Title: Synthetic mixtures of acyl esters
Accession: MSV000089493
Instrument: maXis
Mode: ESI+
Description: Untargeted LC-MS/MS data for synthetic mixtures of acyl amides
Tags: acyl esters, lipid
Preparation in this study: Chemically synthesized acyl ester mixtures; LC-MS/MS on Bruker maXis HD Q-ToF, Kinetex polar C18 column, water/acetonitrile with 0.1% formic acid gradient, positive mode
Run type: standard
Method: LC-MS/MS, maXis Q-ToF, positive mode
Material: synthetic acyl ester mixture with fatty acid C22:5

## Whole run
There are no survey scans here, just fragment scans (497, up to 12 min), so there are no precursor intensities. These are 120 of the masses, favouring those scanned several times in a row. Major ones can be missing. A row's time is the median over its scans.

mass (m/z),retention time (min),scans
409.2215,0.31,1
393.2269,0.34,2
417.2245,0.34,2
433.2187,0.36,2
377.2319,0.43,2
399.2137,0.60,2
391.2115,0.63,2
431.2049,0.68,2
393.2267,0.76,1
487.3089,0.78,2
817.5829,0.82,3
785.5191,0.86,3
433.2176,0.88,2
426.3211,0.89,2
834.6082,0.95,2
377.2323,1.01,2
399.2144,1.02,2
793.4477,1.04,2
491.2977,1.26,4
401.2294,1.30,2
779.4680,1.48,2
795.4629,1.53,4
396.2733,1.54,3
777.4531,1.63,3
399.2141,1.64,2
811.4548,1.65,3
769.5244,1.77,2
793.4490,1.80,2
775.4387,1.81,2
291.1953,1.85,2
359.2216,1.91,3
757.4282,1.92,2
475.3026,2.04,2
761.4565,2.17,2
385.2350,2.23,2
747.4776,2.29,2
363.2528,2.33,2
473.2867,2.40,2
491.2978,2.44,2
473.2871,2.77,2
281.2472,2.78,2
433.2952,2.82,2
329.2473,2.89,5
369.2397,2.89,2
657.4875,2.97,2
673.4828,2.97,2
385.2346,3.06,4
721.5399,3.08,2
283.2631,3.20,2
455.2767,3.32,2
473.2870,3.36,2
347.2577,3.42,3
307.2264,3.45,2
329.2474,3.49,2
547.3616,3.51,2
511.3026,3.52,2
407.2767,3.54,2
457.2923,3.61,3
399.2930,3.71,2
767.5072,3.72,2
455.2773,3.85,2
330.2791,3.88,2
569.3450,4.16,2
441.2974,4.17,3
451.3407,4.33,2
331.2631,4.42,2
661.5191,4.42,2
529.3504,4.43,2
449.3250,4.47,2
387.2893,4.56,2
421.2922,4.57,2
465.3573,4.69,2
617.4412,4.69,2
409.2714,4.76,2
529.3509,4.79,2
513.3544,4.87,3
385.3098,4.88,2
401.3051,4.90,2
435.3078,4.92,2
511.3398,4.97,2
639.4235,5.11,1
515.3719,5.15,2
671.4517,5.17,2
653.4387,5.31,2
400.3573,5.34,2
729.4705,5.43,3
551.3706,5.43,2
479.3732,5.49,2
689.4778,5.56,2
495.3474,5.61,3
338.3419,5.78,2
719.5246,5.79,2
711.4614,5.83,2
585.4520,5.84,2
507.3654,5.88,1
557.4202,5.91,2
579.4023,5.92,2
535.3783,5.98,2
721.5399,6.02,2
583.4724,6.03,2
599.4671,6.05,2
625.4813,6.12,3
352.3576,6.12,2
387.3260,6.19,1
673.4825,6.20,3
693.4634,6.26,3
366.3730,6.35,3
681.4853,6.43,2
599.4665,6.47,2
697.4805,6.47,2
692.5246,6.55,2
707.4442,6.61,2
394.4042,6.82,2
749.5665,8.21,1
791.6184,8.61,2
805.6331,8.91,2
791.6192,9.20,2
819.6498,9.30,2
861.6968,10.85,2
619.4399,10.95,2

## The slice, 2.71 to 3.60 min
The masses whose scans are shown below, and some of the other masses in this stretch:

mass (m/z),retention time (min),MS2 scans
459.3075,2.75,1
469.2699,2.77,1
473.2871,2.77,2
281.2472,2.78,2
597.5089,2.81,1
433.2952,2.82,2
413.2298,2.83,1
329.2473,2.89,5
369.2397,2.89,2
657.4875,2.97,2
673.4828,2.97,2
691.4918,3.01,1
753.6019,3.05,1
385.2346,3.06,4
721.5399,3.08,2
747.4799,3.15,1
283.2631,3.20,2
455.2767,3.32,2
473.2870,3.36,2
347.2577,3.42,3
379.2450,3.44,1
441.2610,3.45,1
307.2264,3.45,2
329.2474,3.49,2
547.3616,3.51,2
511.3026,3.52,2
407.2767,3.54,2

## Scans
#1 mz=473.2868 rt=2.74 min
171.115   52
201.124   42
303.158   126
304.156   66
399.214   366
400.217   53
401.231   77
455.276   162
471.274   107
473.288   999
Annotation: No formula scored well. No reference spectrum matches.

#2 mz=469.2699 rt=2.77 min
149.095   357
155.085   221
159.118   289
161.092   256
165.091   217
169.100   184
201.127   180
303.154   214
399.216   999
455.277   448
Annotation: By mass alone: 155.085 C12H11+. No formula scored well. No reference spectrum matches.

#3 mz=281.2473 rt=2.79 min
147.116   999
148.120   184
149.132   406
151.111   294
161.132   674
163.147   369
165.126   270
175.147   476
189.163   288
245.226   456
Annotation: C18H33O2+; most likely C18H32O2 as [M+H]+. No structure assigned. (p = 0.91)

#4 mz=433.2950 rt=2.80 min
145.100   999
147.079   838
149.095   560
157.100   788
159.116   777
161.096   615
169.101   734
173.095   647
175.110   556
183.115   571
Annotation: Best ion formula, uncertain: C26H41O5+. (p = 0.78)

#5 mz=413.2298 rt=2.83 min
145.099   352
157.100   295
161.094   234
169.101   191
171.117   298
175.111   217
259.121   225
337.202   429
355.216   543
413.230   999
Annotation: Best ion formula, uncertain: C23H34NaO5+.

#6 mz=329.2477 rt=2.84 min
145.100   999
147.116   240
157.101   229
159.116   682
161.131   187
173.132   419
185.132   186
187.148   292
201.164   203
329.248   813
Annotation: The ion is C22H33O2+. (p = 1.00)

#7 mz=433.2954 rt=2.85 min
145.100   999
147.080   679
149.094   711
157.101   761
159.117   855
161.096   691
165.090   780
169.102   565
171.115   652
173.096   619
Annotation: Best ion formula, uncertain: C26H41O5+. (p = 0.78)

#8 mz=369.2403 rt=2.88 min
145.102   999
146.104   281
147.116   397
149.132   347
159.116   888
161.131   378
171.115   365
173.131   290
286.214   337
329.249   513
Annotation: Best ion formula, uncertain: C22H34NaO3+.

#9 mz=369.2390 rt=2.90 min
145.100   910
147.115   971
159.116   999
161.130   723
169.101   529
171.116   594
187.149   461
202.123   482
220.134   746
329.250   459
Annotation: Candidate ion formulas, none certain: C22H34NaO3+, score 0.09. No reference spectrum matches.

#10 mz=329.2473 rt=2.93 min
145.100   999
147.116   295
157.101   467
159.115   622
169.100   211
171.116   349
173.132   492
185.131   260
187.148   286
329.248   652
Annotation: Probably FA 22:6, C22H32O2, as [M+H]+. (p = 0.80)

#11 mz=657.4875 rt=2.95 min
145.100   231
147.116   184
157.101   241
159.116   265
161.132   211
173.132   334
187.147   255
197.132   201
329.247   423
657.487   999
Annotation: Best ion formula, uncertain: C44H65O4+. (p = 0.86)

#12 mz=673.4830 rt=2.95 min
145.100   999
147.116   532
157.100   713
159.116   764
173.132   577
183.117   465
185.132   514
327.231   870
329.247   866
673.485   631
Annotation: No formula scored well. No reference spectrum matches.

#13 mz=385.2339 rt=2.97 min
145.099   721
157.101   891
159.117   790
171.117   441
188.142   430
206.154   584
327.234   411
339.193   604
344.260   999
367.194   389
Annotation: C22H34NaO4+; most likely C22H34O4 as [M+Na]+. No structure assigned.

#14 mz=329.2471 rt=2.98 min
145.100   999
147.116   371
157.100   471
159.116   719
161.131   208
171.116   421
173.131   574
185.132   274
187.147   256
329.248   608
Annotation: The ion is C22H33O2+. (p = 1.00)

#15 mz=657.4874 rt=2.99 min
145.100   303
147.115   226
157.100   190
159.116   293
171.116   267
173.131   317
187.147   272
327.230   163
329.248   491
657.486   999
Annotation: Best ion formula, uncertain: C44H65O4+. (p = 0.86)

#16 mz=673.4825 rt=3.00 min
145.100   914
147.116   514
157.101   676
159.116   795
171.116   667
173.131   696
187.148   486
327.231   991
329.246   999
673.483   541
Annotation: C44H65O5+; most likely C44H64O5 as [M+H]+. No structure assigned. (p = 0.71)

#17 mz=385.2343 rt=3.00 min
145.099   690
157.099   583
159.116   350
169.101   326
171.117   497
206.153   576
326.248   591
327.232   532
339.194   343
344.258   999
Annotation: Best ion formula, uncertain: C22H34NaO4+. A better scan would help confirm this.

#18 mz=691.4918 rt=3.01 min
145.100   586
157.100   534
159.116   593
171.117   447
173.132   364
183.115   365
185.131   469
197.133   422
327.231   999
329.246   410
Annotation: Best ion formula, uncertain: C44H67O6+. This ion alone may not settle the call. (p = 0.69)

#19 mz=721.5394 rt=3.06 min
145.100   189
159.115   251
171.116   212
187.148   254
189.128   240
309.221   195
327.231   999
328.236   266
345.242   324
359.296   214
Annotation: Best ion formula, uncertain: C46H73O6+. (p = 0.63)

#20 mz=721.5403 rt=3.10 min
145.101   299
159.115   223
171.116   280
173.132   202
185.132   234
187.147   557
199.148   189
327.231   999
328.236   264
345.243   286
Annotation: Best ion formula, uncertain: C46H73O6+. (p = 0.63)

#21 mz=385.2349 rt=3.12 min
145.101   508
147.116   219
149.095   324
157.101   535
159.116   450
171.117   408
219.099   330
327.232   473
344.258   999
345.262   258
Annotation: C22H34NaO4+; most likely C22H34O4 as [M+Na]+. No structure assigned. (p = 0.89)

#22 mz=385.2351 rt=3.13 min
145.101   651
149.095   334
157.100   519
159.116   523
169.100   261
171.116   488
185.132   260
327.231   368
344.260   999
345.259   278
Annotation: C22H34NaO4+; most likely C22H34O4 as [M+Na]+. No structure assigned. (p = 0.89)

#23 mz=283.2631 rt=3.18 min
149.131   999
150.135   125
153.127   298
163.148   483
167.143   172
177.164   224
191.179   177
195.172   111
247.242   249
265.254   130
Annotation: C18H35O2+; most likely C18H34O2 as [M+H]+. No structure assigned. (p = 0.99) Class: Fatty Acyls.

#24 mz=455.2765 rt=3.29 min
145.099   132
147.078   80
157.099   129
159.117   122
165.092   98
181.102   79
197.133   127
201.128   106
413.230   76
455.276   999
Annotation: Best ion formula, uncertain: C26H40NaO5+.

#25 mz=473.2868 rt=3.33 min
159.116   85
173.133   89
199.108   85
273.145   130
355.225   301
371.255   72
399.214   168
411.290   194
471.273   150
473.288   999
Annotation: Best ion formula, uncertain: C26H42NaO6+. (p = 0.82)

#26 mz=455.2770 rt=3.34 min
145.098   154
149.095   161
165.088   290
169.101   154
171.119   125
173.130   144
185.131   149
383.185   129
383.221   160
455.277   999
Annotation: Best ion formula, uncertain: C26H40NaO5+. (p = 0.61)

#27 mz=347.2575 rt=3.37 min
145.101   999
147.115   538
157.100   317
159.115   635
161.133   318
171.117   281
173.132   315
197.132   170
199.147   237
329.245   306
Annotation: Losses from the precursor: H2O to 329.245. No formula scored well. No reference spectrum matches.

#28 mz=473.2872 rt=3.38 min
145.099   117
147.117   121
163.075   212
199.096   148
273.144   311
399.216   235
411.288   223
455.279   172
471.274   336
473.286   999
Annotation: Best ion formula, uncertain: C26H42NaO6+.

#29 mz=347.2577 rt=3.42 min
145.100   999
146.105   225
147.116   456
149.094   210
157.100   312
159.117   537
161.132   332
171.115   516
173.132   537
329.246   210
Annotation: Losses from the precursor: H2O to 329.246. C22H35O3+; most likely C22H34O3 as [M+H]+. No structure assigned. (p = 0.70)

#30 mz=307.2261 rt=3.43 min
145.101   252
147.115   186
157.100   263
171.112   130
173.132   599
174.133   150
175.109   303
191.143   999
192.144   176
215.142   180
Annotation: The ion is C19H31O3+. (p = 0.95)

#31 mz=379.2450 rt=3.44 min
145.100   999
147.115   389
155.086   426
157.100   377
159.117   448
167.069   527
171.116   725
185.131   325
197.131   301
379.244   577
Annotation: No formula scored well. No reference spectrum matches.

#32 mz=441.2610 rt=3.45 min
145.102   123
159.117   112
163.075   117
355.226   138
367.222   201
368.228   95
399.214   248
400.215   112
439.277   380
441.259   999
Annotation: Best ion formula, uncertain: C25H38NaO5+. (p = 0.61)

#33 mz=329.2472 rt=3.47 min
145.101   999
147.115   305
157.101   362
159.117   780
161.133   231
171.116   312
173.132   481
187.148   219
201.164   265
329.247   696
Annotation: Comes out with scan 29, and the two masses fit one molecule, C22H34O3, as [M+H]+ there and [M+H-H2O]+ here. The ion is then C22H33O2+.

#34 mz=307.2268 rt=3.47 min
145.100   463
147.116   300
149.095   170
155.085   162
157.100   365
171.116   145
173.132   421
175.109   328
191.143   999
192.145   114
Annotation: The ion is C19H31O3+. (p = 0.95)

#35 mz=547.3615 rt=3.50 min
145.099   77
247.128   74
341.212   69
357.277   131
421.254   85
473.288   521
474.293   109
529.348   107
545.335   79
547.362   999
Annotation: Losses from the precursor: H2O to 529.348. [M+Na]+ of C30H52O7; best candidate, uncertain: CC(C)(O)C1CCC(C)(C2CCC(C)(C3CCC(C4(C)CCC(C5(C)CCC(C(C)(C)O)O5)O4)O3)O2)O1. (p = 0.68).
Possible structures for C30H52O7 [M+Na]+ (probability):
0.68 CC(C)(O)C1CCC(C)(C2CCC(C)(C3CCC(C4(C)CCC(C5(C)CCC(C(C)(C)O)O5)O4)O3)O2)O1
0.32 not listed

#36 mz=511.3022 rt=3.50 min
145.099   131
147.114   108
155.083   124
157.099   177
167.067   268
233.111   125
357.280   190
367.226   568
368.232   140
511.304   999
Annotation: Best ion formula, uncertain: C29H44NaO6+. (p = 0.83)

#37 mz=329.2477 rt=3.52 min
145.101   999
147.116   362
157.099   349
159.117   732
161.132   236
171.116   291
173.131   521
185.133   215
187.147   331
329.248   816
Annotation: Comes out with scan 29, and together they fit one molecule, C22H34O3, as [M+H]+ there and [M+H-H2O]+ here. That would make the ion C22H33O2+.

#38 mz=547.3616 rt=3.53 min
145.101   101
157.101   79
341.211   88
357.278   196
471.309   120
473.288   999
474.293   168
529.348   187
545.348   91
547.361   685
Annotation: Losses from the precursor: H2O to 529.348. No formula scored well. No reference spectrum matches.

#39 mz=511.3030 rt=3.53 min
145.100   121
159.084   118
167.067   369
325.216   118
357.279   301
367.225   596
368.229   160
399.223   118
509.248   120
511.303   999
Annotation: Best ion formula, uncertain: C29H44NaO6+. (p = 0.83)

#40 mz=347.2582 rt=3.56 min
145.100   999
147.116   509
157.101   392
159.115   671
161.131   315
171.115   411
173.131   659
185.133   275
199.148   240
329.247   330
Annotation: Losses from the precursor: H2O to 329.247. C22H35O3+; most likely C22H34O3 as [M+H]+. No structure assigned. A better scan would help confirm this. (p = 0.83)

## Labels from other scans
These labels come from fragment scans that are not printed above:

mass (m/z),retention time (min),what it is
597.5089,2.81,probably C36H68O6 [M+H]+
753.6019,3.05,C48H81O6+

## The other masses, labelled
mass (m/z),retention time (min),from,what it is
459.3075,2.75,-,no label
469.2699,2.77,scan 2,no label
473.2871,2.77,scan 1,no label
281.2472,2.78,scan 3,probably C18H32O2 [M+H]+
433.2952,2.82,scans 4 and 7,tentatively C26H41O5+
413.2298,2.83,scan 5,tentatively C23H34NaO5+
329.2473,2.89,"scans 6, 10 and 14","likely FA 22:6, C22H32O2 [M+H]+"
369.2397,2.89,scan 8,tentatively C22H34NaO3+
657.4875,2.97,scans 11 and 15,tentatively C44H65O4+
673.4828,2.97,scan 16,probably C44H64O5 [M+H]+
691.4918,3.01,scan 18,tentatively C44H67O6+
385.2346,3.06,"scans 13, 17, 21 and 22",probably C22H34O4 [M+Na]+
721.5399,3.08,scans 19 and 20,tentatively C46H73O6+
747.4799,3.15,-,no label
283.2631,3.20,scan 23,probably C18H34O2 [M+H]+
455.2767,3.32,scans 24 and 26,tentatively C26H40NaO5+
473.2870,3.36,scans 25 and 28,tentatively C26H42NaO6+
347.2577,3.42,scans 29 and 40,probably C22H34O3 [M+H]+
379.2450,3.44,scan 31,no label
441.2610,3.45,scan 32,tentatively C25H38NaO5+
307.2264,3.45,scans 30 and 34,C19H31O3+
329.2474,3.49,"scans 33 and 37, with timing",probably [M+H-H2O]+ of the molecule that gives 347.2577 (C22H34O3)
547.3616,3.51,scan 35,"tentatively CC(C)(O)C1CCC(C)(C2CCC(C)(C3CCC(C4(C)CCC(C5(C)CCC(C(C)(C)O)O5)O4)O3)O2)O1, C30H52O7 [M+Na]+"
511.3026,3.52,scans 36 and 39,tentatively C29H44NaO6+
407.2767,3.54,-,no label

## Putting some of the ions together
- At 3.42 min, 2 masses probably come from one molecule, C22H34O3: 347.2577 [M+H]+ and 329.2474 [M+H-H2O]+.